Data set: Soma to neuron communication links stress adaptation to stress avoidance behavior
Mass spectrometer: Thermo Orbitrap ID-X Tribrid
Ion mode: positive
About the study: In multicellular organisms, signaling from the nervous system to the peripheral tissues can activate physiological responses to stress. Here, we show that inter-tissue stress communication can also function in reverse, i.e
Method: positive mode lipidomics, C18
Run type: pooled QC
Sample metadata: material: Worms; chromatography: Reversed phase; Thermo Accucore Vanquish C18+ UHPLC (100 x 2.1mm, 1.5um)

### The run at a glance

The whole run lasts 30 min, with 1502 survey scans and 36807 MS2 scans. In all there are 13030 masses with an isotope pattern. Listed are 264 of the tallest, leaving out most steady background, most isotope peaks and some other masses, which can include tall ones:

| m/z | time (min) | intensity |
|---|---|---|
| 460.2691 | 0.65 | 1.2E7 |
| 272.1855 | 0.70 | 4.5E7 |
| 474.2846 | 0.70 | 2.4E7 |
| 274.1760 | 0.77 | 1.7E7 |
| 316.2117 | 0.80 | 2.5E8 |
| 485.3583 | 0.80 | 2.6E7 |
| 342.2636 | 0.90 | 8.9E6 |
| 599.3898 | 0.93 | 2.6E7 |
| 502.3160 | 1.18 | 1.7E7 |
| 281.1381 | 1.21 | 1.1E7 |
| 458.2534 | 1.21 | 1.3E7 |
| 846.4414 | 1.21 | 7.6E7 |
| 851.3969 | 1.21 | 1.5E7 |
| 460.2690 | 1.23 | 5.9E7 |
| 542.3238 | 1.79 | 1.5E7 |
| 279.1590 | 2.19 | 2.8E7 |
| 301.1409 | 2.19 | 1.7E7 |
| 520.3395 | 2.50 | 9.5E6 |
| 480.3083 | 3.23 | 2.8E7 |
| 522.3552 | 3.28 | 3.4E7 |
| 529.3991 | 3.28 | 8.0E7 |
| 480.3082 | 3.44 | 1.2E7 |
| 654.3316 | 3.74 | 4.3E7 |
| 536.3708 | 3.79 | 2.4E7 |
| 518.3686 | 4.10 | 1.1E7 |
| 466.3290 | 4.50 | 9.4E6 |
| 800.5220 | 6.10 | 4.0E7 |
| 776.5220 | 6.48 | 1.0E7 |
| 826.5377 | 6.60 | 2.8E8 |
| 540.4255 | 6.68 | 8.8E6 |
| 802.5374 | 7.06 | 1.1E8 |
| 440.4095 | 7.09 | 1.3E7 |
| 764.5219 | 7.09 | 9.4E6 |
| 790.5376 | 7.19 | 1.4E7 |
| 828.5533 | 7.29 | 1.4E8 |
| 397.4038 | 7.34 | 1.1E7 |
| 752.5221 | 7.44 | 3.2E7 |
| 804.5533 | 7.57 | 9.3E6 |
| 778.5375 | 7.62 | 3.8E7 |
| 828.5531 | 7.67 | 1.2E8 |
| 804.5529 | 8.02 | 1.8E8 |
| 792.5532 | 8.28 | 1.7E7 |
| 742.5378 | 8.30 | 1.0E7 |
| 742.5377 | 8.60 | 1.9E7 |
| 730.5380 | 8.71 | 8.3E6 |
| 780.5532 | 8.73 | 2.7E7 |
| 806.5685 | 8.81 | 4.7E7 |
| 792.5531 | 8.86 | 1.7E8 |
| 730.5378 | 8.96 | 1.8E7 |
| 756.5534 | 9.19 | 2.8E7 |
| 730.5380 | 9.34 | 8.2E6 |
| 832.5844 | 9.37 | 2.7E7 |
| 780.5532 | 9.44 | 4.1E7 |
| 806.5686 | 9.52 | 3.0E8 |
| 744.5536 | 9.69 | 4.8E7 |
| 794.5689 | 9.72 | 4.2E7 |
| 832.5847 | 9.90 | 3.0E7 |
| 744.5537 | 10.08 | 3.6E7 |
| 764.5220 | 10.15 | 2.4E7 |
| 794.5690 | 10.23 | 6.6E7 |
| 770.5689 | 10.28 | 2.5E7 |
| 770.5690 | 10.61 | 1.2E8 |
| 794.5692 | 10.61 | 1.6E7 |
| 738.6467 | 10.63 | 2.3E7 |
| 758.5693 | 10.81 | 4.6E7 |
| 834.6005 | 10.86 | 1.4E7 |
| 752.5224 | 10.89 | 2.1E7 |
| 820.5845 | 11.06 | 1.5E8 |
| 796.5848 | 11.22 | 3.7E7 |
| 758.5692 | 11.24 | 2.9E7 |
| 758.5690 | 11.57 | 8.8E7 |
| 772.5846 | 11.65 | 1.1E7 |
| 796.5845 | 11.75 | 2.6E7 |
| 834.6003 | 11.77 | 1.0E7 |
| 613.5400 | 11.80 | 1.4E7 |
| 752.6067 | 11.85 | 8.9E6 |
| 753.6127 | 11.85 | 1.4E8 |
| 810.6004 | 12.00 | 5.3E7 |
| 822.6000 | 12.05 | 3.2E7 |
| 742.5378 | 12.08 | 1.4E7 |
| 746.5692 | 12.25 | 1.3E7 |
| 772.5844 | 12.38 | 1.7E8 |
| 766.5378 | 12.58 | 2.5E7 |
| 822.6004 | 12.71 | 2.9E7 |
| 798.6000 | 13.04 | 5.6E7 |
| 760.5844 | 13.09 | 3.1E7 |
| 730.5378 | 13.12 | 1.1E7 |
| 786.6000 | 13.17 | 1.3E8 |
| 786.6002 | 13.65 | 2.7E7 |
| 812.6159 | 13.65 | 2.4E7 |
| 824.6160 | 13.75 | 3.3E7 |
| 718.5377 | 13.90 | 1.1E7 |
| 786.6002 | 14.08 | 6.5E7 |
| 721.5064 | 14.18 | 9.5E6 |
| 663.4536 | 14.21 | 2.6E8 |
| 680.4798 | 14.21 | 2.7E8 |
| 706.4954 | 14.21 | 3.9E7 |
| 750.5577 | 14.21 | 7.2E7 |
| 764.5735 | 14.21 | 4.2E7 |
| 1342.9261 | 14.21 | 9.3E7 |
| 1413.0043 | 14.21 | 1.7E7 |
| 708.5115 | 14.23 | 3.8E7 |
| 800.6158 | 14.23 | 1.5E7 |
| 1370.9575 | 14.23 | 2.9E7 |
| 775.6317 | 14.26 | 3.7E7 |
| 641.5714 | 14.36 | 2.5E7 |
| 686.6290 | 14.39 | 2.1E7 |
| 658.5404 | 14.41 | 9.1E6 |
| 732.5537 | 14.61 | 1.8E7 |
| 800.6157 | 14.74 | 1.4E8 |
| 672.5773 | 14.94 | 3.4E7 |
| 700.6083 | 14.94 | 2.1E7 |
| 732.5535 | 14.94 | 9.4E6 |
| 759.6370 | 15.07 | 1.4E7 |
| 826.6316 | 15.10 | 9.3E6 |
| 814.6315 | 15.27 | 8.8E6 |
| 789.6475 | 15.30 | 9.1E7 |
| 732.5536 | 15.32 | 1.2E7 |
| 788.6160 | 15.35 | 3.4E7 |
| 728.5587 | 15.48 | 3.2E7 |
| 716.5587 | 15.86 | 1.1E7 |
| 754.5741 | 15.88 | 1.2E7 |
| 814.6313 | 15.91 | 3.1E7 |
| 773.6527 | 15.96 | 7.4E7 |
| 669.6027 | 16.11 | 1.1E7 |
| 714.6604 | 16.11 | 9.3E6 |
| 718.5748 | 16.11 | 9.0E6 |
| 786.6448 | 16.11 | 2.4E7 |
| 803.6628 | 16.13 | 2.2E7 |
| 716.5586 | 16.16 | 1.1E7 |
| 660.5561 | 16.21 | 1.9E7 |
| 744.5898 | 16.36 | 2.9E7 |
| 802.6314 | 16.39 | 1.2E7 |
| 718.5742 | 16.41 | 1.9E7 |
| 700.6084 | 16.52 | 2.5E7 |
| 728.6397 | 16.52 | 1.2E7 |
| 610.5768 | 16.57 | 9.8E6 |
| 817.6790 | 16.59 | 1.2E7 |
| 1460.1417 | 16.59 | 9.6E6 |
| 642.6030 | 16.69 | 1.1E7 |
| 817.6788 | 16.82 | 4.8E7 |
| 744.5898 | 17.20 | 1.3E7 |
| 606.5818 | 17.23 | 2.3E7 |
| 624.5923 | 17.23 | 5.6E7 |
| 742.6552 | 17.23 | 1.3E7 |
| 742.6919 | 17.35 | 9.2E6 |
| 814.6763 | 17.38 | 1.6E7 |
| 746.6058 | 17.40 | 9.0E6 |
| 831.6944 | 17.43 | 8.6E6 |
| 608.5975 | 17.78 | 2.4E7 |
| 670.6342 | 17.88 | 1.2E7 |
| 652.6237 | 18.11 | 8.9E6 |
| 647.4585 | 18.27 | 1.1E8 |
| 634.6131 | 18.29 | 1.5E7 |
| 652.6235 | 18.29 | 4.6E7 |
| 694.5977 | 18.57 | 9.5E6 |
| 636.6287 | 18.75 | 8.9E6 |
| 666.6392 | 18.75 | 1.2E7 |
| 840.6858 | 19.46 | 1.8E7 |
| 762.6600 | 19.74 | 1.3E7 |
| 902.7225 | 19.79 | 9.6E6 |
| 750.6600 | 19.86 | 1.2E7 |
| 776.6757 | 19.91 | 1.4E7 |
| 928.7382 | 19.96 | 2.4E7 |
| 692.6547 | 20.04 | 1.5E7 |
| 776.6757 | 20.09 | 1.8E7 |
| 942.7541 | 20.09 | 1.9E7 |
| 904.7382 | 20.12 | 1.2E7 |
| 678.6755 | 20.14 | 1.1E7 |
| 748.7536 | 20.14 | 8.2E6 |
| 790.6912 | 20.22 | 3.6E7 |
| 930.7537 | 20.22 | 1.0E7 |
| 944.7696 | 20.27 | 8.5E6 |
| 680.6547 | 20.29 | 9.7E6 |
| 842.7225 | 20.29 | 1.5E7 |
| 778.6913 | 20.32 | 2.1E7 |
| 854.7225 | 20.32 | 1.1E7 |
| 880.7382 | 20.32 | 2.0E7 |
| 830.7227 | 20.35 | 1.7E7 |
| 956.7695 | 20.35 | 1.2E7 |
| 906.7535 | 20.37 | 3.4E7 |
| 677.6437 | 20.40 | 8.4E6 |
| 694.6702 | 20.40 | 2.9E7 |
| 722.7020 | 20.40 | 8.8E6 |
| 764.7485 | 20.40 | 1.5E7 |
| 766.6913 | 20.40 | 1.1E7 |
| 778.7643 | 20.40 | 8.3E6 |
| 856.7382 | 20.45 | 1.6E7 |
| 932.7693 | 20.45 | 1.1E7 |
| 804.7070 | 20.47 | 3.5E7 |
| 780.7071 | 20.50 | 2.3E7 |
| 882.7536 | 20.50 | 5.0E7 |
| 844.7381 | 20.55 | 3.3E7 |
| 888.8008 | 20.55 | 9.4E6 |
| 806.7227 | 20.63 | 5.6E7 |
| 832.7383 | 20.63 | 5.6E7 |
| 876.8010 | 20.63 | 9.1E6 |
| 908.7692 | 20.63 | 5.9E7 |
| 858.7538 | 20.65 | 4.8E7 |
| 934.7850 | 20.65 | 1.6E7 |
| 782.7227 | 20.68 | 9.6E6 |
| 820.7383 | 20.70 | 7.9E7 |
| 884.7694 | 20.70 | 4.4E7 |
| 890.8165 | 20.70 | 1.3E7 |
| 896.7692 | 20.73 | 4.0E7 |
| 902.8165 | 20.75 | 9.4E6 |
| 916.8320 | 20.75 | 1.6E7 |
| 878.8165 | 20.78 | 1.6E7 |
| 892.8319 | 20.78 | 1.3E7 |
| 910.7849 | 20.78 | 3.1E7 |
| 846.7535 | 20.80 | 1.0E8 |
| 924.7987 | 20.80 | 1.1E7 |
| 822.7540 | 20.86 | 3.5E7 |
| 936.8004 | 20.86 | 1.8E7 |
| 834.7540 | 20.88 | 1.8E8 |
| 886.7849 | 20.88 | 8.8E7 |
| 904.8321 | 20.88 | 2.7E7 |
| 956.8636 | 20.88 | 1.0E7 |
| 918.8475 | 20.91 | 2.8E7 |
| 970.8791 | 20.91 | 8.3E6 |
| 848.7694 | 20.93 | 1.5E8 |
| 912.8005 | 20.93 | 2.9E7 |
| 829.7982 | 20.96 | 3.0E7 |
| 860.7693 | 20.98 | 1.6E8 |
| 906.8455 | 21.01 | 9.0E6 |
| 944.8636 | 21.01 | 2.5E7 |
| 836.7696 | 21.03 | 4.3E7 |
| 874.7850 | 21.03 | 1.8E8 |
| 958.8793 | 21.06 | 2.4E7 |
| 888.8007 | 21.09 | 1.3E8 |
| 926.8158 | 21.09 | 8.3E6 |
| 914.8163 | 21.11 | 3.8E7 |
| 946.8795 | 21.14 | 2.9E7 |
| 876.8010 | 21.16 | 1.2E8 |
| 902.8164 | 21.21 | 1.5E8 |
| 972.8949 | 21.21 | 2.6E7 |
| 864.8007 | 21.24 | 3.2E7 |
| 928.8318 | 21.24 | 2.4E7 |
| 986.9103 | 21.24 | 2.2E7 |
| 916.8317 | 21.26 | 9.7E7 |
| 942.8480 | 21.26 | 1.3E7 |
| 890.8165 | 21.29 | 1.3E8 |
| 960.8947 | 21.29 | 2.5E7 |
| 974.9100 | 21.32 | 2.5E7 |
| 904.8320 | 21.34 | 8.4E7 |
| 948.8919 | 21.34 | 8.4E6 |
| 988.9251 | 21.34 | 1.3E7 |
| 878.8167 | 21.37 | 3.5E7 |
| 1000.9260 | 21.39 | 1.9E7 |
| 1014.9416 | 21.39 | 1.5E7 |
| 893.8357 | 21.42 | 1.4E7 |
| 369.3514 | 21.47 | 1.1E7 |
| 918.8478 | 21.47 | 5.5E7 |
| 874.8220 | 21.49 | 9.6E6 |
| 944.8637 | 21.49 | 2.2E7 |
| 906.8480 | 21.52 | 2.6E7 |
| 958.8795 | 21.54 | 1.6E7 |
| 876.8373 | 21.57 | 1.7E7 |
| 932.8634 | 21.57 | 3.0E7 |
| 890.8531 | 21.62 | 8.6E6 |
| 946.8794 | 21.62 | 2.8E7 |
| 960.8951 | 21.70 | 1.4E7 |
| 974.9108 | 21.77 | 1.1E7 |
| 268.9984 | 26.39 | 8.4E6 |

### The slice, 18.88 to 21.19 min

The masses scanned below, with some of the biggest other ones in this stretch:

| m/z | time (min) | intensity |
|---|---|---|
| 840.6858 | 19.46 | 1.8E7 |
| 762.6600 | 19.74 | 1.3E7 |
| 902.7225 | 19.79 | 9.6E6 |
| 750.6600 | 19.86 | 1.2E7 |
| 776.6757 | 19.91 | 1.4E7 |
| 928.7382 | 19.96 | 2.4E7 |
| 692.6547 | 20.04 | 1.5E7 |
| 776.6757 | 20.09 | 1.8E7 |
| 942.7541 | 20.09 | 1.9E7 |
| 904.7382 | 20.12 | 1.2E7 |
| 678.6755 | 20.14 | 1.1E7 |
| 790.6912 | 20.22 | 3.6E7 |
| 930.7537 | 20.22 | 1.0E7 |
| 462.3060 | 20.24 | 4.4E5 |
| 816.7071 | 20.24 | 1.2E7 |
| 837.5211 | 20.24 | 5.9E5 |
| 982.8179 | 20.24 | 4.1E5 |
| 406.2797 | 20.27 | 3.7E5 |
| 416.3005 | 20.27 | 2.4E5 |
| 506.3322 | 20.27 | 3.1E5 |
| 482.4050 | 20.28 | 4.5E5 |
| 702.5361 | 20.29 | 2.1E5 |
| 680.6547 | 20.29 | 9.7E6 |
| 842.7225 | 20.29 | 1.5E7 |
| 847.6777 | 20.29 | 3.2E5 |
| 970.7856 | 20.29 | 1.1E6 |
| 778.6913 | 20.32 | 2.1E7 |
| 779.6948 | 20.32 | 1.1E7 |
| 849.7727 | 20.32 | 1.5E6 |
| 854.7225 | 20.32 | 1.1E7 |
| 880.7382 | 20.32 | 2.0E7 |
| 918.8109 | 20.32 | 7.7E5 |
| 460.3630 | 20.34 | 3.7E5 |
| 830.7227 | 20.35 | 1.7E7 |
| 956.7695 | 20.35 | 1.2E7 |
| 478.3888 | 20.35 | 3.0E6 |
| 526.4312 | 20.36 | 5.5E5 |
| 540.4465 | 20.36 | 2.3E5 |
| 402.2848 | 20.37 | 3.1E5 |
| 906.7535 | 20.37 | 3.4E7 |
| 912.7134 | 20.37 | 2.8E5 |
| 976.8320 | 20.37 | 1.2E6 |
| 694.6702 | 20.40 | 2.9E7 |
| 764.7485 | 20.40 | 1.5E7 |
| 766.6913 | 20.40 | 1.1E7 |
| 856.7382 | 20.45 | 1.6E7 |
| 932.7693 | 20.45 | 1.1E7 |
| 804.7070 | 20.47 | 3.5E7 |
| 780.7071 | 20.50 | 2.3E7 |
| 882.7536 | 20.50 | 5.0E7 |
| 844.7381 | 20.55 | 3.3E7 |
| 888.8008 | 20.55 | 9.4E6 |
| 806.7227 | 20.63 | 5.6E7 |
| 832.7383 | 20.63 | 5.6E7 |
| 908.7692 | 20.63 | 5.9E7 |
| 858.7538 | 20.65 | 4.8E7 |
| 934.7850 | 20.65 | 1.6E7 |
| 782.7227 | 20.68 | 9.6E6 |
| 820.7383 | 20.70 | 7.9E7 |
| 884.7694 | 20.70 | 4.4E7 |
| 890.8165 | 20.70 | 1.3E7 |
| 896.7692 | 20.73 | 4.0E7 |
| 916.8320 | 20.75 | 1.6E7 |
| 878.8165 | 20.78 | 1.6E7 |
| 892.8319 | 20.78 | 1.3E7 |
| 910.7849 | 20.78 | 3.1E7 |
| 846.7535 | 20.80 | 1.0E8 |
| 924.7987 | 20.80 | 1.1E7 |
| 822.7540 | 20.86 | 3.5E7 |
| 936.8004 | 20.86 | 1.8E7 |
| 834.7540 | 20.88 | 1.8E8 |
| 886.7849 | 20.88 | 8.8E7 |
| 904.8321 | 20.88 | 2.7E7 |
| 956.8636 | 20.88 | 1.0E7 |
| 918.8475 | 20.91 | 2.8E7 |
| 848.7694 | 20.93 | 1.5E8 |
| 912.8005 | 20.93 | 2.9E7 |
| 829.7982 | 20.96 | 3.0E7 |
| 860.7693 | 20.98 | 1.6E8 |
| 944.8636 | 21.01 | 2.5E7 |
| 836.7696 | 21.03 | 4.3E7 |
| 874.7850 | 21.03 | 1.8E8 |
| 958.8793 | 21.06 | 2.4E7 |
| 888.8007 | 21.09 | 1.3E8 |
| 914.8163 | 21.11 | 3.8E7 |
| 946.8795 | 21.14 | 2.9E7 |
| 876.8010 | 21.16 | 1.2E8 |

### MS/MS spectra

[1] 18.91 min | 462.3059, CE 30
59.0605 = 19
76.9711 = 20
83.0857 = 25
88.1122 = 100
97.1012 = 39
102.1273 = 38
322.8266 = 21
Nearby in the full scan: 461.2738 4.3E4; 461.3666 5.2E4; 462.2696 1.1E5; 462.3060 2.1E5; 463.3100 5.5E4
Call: Formula candidates: C23H44NO8+, score 0.81. Under C23H44NO8+: assigned ions: 97.1012 C7H13+, 83.0857 C6H11+. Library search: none. The spectrum may be mixed.

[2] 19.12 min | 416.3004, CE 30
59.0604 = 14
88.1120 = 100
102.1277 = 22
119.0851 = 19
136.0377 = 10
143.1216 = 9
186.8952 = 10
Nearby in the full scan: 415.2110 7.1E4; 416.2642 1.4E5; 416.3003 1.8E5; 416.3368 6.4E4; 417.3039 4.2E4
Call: Formula candidates: C22H42NO6+, score 0.67. Under C22H42NO6+: assigned ions: 119.0851 C9H11+, 102.1277 C6H16N+, 88.1120 C5H14N+. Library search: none. The spectrum may be mixed.

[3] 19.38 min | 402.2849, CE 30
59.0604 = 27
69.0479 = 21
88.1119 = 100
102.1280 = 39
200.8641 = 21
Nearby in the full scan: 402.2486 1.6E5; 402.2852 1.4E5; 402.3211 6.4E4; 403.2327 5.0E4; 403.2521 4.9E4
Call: Best ion formula, uncertain: C21H40NO6+. (p = 0.86) The spectrum may be mixed.
Peaks: 102.1280 C6H16N+; 88.1119 C5H14N+

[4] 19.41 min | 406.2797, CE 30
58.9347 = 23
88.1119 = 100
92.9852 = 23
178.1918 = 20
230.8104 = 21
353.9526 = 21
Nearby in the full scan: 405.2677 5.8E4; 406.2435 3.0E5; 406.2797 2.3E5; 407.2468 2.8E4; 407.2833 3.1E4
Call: Best ion formula, uncertain: C20H40NO7+. Another ion of the same compound would help confirm this. Some main peaks are unassigned, so the spectrum may be mixed. The spectrum may be mixed.

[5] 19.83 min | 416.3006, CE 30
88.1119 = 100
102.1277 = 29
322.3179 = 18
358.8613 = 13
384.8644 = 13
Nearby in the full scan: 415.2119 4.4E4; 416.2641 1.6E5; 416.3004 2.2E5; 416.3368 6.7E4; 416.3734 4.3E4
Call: Fragments with one fitting formula: 102.1277 C6H16N+, 88.1119 C5H14N+. Formula candidates: C22H42NO6+, score 0.44. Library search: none. The spectrum may be mixed.

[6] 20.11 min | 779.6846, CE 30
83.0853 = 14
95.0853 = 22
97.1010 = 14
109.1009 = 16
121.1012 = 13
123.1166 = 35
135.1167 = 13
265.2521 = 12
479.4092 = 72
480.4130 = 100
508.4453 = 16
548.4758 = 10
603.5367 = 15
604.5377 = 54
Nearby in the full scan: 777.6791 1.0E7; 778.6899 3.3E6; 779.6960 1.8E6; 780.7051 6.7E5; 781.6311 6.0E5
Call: Fragments with one fitting formula: 135.1167 C10H15+, 123.1166 C9H15+, 121.1012 C9H13+, 109.1009 C8H13+, 97.1010 C7H13+, 95.0853 C7H11+, 83.0853 C6H11+. Formula: undetermined. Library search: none.

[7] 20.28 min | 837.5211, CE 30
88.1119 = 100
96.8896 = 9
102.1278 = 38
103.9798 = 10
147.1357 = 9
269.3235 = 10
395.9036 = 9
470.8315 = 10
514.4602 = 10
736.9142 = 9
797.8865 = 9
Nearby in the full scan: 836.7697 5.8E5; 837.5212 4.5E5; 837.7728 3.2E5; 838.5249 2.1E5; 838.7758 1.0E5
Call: Fragments with one fitting formula: 102.1278 C6H16N+, 88.1119 C5H14N+. Formula: undetermined. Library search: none. The spectrum may be mixed.

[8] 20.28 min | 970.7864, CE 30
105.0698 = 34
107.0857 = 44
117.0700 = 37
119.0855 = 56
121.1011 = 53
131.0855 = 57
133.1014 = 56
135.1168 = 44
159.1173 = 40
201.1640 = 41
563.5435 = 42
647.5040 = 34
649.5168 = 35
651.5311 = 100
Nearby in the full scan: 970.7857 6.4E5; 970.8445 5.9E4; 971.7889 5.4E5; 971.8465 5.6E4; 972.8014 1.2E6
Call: The ion is C63H104NO6+. (p = 1.00).
Peaks: 649.5168 C43H69O4+; 647.5040 C43H67O4+; 201.1640 C15H21+; 159.1173 C12H15+; 135.1168 C10H15+; 133.1014 C10H13+; 131.0855 C10H11+; 121.1011 C9H13+; 119.0855 C9H11+; 117.0700 C9H9+; 107.0857 C8H11+; 105.0698 C8H9+

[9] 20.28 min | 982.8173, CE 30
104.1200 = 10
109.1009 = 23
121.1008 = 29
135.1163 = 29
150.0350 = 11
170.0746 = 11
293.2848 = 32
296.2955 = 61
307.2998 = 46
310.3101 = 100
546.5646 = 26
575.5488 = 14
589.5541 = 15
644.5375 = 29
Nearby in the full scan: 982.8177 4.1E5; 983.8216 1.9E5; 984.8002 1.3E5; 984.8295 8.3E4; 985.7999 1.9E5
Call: Fragments with one fitting formula: 135.1163 C10H15+, 121.1008 C9H13+, 109.1009 C8H13+. Formula: undetermined. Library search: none.

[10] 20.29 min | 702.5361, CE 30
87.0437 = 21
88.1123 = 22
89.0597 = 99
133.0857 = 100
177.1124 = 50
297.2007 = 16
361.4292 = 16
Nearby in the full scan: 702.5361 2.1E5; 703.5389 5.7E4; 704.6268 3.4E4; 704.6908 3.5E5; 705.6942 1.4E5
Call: Best ion formula, uncertain: C35H76NO12+. (p = 0.58).
Peaks: 177.1124 C8H17O4+; 133.0857 C6H13O3+; 89.0597 C4H9O2+; 87.0437 C4H7O2+

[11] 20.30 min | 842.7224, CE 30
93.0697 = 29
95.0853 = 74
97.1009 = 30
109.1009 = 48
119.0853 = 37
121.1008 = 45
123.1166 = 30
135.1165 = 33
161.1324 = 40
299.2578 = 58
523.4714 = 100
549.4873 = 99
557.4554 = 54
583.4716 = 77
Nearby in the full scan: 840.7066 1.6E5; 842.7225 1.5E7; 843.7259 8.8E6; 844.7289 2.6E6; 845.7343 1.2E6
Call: triacylglycerol; TG 50:5; C53H92O6; [M+NH4]+. Sum composition; the individual chains are not resolved.
Peaks: 583.4716 C38H63O4+; 557.4554 C36H61O4+; 549.4873 C35H65O4+; 523.4714 C33H63O4+; 299.2578 C18H35O3+; 161.1324 C12H17+; 135.1165 C10H15+; 123.1166 C9H15+; 121.1008 C9H13+; 119.0853 C9H11+; 109.1009 C8H13+; 97.1009 C7H13+; 95.0853 C7H11+; 93.0697 C7H9+

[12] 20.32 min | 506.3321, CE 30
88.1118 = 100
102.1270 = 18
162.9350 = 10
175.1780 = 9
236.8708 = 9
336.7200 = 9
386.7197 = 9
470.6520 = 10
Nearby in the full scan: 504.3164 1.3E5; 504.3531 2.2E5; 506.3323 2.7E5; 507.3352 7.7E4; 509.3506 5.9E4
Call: Fragments with one fitting formula: 88.1118 C5H14N+. Formula candidates: C25H48NO9+, score 0.09. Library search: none.

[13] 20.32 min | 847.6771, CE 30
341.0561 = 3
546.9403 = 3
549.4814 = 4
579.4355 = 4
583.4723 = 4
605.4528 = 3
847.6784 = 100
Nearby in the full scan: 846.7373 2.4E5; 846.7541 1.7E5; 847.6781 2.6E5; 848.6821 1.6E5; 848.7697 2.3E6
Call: Comes out with scan 11, and the two masses fit one molecule, C53H92O6, as [M+NH4]+ there and [M+Na]+ here. The ion is then C53H92NaO6+.

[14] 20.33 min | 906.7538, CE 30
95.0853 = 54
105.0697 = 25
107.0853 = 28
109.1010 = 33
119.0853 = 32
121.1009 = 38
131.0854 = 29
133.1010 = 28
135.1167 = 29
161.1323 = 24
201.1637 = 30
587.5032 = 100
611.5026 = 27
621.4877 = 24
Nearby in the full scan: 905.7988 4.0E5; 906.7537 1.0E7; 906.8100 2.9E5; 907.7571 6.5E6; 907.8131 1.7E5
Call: triacylglycerol; TG 55:8; C58H96O6; [M+NH4]+. Only the total of carbons and double bonds is known.
Peaks: 621.4877 C41H65O4+; 611.5026 C40H67O4+; 587.5032 C38H67O4+; 201.1637 C15H21+; 161.1323 C12H17+; 135.1167 C10H15+; 133.1010 C10H13+; 131.0854 C10H11+; 121.1009 C9H13+; 119.0853 C9H11+; 109.1010 C8H13+; 107.0853 C8H11+; 105.0697 C8H9+; 95.0853 C7H11+

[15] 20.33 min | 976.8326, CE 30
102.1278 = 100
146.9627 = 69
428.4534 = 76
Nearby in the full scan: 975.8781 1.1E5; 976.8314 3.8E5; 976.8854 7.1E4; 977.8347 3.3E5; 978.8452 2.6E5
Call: Best ion formula, uncertain: C63H110NO6+.

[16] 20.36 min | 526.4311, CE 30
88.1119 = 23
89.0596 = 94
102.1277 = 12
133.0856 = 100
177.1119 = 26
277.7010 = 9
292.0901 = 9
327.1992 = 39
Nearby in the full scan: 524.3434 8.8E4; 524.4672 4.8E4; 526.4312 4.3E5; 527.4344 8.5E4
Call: The ion is C27H60NO8+. (p = 0.99) Class: Organooxygen compounds.

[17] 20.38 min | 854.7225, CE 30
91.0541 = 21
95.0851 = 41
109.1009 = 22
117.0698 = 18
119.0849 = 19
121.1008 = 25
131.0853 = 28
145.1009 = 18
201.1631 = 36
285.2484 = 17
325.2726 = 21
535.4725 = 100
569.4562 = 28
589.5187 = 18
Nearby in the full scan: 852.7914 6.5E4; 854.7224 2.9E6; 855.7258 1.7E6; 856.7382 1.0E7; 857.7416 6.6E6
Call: Best ion formula, uncertain: C54H96NO6+.
Peaks: 589.5187 C38H69O4+; 569.4562 C37H61O4+; 535.4725 C34H63O4+; 325.2726 C20H37O3+; 201.1631 C15H21+; 145.1009 C11H13+; 131.0853 C10H11+; 121.1008 C9H13+; 119.0849 C9H11+; 117.0698 C9H9+; 109.1009 C8H13+; 95.0851 C7H11+; 91.0541 C7H7+

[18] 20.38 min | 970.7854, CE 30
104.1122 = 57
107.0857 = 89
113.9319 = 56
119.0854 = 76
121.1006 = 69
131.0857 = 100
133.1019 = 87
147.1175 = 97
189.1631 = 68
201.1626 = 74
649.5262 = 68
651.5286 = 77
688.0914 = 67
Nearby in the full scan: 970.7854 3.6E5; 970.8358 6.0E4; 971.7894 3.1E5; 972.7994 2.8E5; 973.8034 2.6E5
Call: The ion is C63H104NO6+. (p = 1.00). Class: Glycerolipids.
Peaks: 649.5262 C39H71NO6+•; 201.1626 C15H21+; 189.1631 C14H21+; 147.1175 C11H15+; 133.1019 C10H13+; 131.0857 C10H11+; 121.1006 C9H13+; 119.0854 C9H11+; 107.0857 C8H11+

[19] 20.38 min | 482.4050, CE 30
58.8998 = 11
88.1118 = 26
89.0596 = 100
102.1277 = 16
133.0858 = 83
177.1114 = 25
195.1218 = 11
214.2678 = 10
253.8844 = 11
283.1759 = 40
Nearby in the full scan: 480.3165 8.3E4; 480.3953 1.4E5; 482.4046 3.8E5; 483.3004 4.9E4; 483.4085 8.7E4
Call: The ion is C25H56NO7+. (p = 0.98).
Peaks: 195.1218 C8H19O5+

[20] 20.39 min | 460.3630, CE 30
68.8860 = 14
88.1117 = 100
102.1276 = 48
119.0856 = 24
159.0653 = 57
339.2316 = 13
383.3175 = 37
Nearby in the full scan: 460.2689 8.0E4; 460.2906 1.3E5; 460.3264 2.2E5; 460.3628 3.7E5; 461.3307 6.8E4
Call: The ion is C25H50NO6+. (p = 0.96).
Peaks: 159.0653 C7H11O4+; 119.0856 C9H11+

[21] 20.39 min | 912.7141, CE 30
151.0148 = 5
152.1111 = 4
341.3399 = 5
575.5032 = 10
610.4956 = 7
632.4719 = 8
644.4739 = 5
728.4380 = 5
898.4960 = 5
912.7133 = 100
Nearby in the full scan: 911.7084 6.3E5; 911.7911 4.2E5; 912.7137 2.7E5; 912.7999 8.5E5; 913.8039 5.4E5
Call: Best ion formula, uncertain: C58H96NaO6+. The spectrum may be mixed.

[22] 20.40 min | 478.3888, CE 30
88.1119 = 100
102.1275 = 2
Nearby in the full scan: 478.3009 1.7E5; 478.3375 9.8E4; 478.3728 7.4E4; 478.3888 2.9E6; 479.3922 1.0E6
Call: The ion is C29H52NO4+. (p = 0.97).
Peaks: 88.1119 C5H14N+

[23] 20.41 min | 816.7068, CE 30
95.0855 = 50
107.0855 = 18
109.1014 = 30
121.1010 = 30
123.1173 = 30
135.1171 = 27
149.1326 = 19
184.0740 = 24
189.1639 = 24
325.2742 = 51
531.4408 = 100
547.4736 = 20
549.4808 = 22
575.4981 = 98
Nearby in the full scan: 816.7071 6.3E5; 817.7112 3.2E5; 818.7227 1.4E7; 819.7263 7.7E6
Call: C51H94NO6+; most likely C51H90O6 as [M+NH4]+. No structure assigned. (p = 0.96). Class: Glycerolipids.
Peaks: 531.4408 C34H59O4+; 189.1639 C14H21+; 149.1326 C11H17+; 135.1171 C10H15+; 123.1173 C9H15+; 121.1010 C9H13+; 109.1014 C8H13+; 107.0855 C8H11+; 95.0855 C7H11+

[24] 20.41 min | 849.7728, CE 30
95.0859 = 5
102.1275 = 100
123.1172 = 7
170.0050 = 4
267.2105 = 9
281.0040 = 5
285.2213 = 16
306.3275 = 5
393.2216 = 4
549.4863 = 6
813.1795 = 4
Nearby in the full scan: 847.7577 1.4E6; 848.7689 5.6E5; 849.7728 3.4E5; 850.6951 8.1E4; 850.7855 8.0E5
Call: Best ion formula, uncertain: C53H102NO6+. What was isolated is the M+1 isotope of that ion. (p = 0.71)

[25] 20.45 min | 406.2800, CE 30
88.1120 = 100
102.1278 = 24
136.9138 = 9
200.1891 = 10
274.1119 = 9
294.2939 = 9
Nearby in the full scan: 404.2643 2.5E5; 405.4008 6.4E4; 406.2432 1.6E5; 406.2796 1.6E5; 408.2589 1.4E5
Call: Best ion formula, uncertain: C20H40NO7+. Another ion of the same compound would help confirm this. (p = 0.67) The spectrum may be mixed.
Peaks: 102.1278 C6H16N+; 88.1120 C5H14N+

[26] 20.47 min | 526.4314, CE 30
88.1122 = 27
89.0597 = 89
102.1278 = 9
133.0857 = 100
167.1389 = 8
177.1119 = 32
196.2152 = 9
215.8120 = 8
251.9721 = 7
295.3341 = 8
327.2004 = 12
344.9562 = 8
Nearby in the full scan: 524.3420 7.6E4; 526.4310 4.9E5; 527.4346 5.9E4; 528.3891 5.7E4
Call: The ion is C27H60NO8+. (p = 0.99). Class: Organooxygen compounds.
Peaks: 327.2004 C14H31O8+

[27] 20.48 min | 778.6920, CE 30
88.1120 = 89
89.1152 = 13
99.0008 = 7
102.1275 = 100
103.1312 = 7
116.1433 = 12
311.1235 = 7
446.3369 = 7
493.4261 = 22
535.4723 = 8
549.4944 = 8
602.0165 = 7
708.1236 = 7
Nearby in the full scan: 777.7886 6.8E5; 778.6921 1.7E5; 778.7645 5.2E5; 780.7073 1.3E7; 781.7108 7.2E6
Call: Best ion formula, uncertain: C48H92NO6+. (p = 0.89) Class: Glycerolipids. The spectrum may be mixed.
Peaks: 535.4723 C34H63O4+

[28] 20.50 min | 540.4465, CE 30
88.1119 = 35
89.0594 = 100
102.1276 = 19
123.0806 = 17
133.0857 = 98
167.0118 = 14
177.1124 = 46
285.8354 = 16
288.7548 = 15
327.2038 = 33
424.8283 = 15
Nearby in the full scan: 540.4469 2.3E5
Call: The ion is C28H62NO8+. (p = 0.98).
Peaks: 123.0806 C8H11O+

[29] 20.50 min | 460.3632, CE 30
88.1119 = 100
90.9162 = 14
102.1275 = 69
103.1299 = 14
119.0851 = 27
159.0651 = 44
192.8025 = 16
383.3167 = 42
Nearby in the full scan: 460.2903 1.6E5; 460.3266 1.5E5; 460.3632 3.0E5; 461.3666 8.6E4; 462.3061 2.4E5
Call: The ion is C25H50NO6+. (p = 0.96).
Peaks: 159.0651 C7H11O4+; 119.0851 C9H11+

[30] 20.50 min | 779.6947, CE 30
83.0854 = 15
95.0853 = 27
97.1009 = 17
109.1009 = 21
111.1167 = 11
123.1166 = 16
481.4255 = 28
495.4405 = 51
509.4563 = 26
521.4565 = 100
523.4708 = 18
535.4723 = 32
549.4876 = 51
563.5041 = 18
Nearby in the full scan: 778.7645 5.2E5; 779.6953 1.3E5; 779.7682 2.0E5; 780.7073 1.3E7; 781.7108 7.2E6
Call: Best ion formula, uncertain: C48H92NO6+. The spectrum may be mixed.

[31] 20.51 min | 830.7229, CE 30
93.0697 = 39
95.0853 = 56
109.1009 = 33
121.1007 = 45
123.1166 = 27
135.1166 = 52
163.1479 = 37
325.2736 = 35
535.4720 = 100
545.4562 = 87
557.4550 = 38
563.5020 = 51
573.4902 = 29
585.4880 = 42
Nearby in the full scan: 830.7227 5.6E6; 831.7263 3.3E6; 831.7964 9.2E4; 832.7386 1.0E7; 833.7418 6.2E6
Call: triacylglycerol; TG 49:4; C52H92O6; [M+NH4]+.
Peaks: 585.4880 C38H65O4+; 563.5020 C36H67O4+; 557.4550 C36H61O4+; 545.4562 C35H61O4+; 535.4720 C34H63O4+; 325.2736 C20H37O3+; 163.1479 C12H19+; 135.1166 C10H15+; 123.1166 C9H15+; 121.1007 C9H13+; 109.1009 C8H13+; 95.0853 C7H11+; 93.0697 C7H9+

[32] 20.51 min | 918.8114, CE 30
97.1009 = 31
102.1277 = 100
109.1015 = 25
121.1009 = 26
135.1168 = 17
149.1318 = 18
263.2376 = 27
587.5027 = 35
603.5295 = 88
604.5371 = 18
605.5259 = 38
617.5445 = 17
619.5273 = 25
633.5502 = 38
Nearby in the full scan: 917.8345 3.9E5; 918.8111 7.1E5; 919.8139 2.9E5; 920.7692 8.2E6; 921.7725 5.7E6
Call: The ion is C57H108NO7+.

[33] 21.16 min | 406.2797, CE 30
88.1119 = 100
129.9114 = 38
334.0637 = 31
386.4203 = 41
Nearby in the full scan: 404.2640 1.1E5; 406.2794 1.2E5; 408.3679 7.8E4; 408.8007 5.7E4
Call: Best ion formula, uncertain: C20H40NO7+. This scan alone may not settle the call. Some main peaks are unassigned, so the spectrum may be mixed.

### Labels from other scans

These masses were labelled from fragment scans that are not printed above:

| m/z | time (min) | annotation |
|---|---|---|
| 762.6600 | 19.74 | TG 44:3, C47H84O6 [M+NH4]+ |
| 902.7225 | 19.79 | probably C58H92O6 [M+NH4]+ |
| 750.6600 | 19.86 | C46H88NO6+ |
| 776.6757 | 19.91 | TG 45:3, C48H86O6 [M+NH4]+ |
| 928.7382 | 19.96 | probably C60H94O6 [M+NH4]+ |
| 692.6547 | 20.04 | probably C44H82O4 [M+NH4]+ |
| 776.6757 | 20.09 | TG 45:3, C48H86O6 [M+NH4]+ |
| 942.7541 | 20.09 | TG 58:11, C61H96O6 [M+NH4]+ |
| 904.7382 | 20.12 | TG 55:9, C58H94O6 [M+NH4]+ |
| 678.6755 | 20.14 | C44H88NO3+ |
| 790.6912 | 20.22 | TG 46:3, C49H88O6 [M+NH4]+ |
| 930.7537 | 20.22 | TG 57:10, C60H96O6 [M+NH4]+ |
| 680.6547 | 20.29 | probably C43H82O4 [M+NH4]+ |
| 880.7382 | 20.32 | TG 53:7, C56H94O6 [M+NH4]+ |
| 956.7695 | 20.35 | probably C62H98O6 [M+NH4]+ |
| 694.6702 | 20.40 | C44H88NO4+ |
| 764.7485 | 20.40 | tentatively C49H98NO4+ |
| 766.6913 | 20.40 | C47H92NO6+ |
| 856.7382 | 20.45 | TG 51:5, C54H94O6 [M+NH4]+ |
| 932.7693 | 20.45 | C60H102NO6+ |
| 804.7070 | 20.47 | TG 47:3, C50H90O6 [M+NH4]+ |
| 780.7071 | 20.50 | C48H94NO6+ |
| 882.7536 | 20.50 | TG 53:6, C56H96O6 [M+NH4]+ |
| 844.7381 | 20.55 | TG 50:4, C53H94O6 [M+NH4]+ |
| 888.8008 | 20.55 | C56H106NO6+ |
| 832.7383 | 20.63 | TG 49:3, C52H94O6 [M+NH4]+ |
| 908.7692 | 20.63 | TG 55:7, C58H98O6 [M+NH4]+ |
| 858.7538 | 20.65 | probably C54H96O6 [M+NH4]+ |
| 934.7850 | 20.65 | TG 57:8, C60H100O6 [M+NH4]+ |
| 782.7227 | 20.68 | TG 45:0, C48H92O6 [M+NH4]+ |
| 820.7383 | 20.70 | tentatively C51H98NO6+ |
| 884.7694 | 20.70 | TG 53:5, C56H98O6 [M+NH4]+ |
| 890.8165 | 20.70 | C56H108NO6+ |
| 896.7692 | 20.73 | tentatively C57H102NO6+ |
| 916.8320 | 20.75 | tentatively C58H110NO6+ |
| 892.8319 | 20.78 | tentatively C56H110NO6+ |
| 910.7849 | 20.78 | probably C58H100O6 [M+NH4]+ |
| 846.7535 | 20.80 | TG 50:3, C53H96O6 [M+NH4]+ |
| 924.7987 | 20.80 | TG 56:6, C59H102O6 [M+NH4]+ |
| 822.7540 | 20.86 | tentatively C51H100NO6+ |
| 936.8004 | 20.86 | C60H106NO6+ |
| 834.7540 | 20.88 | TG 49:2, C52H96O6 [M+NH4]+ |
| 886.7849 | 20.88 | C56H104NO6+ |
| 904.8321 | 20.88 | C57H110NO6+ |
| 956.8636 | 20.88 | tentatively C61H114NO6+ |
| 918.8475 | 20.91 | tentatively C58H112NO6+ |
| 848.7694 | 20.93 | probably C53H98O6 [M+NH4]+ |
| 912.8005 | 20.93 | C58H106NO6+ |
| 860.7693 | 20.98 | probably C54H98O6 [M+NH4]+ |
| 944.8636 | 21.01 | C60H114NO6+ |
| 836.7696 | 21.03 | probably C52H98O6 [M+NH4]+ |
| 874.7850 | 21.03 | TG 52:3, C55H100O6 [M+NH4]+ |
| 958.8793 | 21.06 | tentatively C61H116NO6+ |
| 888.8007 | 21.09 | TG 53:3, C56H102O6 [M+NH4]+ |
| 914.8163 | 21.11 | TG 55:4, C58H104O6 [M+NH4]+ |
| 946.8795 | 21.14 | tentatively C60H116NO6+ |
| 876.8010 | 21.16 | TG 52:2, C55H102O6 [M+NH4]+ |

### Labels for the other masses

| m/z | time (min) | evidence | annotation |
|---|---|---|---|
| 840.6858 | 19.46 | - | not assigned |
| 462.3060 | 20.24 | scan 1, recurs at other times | not assigned (perhaps background, or a peak's tail) |
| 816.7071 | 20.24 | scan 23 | probably C51H90O6 [M+NH4]+ |
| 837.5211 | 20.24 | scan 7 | not assigned |
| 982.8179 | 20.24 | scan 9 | not assigned |
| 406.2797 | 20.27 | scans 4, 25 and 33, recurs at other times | tentatively C20H40NO7+ (the spectrum may be mixed) (perhaps background, or a peak's tail) |
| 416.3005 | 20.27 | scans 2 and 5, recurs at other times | not assigned (perhaps background, or a peak's tail) |
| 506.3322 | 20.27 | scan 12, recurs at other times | not assigned (perhaps background, or a peak's tail) |
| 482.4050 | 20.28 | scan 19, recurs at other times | C25H56NO7+ (perhaps background, or a peak's tail) |
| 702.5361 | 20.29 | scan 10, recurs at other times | tentatively C35H76NO12+ (perhaps background, or a peak's tail) |
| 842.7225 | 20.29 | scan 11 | TG 50:5, C53H92O6 [M+NH4]+ |
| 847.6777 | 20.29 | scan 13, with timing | probably [M+Na]+ of the molecule that gives 842.7225 (TG 50:5) |
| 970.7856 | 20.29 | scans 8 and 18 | C63H104NO6+ |
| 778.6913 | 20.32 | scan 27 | tentatively C48H92NO6+ (the spectrum may be mixed) |
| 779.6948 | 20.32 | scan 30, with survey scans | probably an isotope peak of 778.6913 |
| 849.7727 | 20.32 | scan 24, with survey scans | probably an isotope peak of 848.7697 |
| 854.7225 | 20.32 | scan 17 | tentatively C54H96NO6+ |
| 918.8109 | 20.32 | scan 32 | probably C57H108NO7+ |
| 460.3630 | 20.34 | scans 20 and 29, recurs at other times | C25H50NO6+ (perhaps background, or a peak's tail) |
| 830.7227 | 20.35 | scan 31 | TG 49:4, C52H92O6 [M+NH4]+ |
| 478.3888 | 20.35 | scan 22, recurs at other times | C29H52NO4+ (perhaps background, or a peak's tail) |
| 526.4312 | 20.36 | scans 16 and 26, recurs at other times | C27H60NO8+ (perhaps background, or a peak's tail) |
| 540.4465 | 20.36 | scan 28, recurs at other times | C28H62NO8+ (perhaps background, or a peak's tail) |
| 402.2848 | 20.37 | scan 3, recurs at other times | tentatively C21H40NO6+ (the spectrum may be mixed) (perhaps background, or a peak's tail) |
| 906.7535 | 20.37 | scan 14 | TG 55:8, C58H96O6 [M+NH4]+ |
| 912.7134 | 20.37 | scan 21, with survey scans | probably an isotope peak of 911.7090 |
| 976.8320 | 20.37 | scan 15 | tentatively C63H110NO6+ |
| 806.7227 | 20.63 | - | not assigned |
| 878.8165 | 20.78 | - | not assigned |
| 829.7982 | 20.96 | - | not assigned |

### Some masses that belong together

- At 20.29 min, 2 masses probably come from one molecule, TG 50:5 (C53H92O6): 842.7225 [M+NH4]+ and 847.6777 [M+Na]+.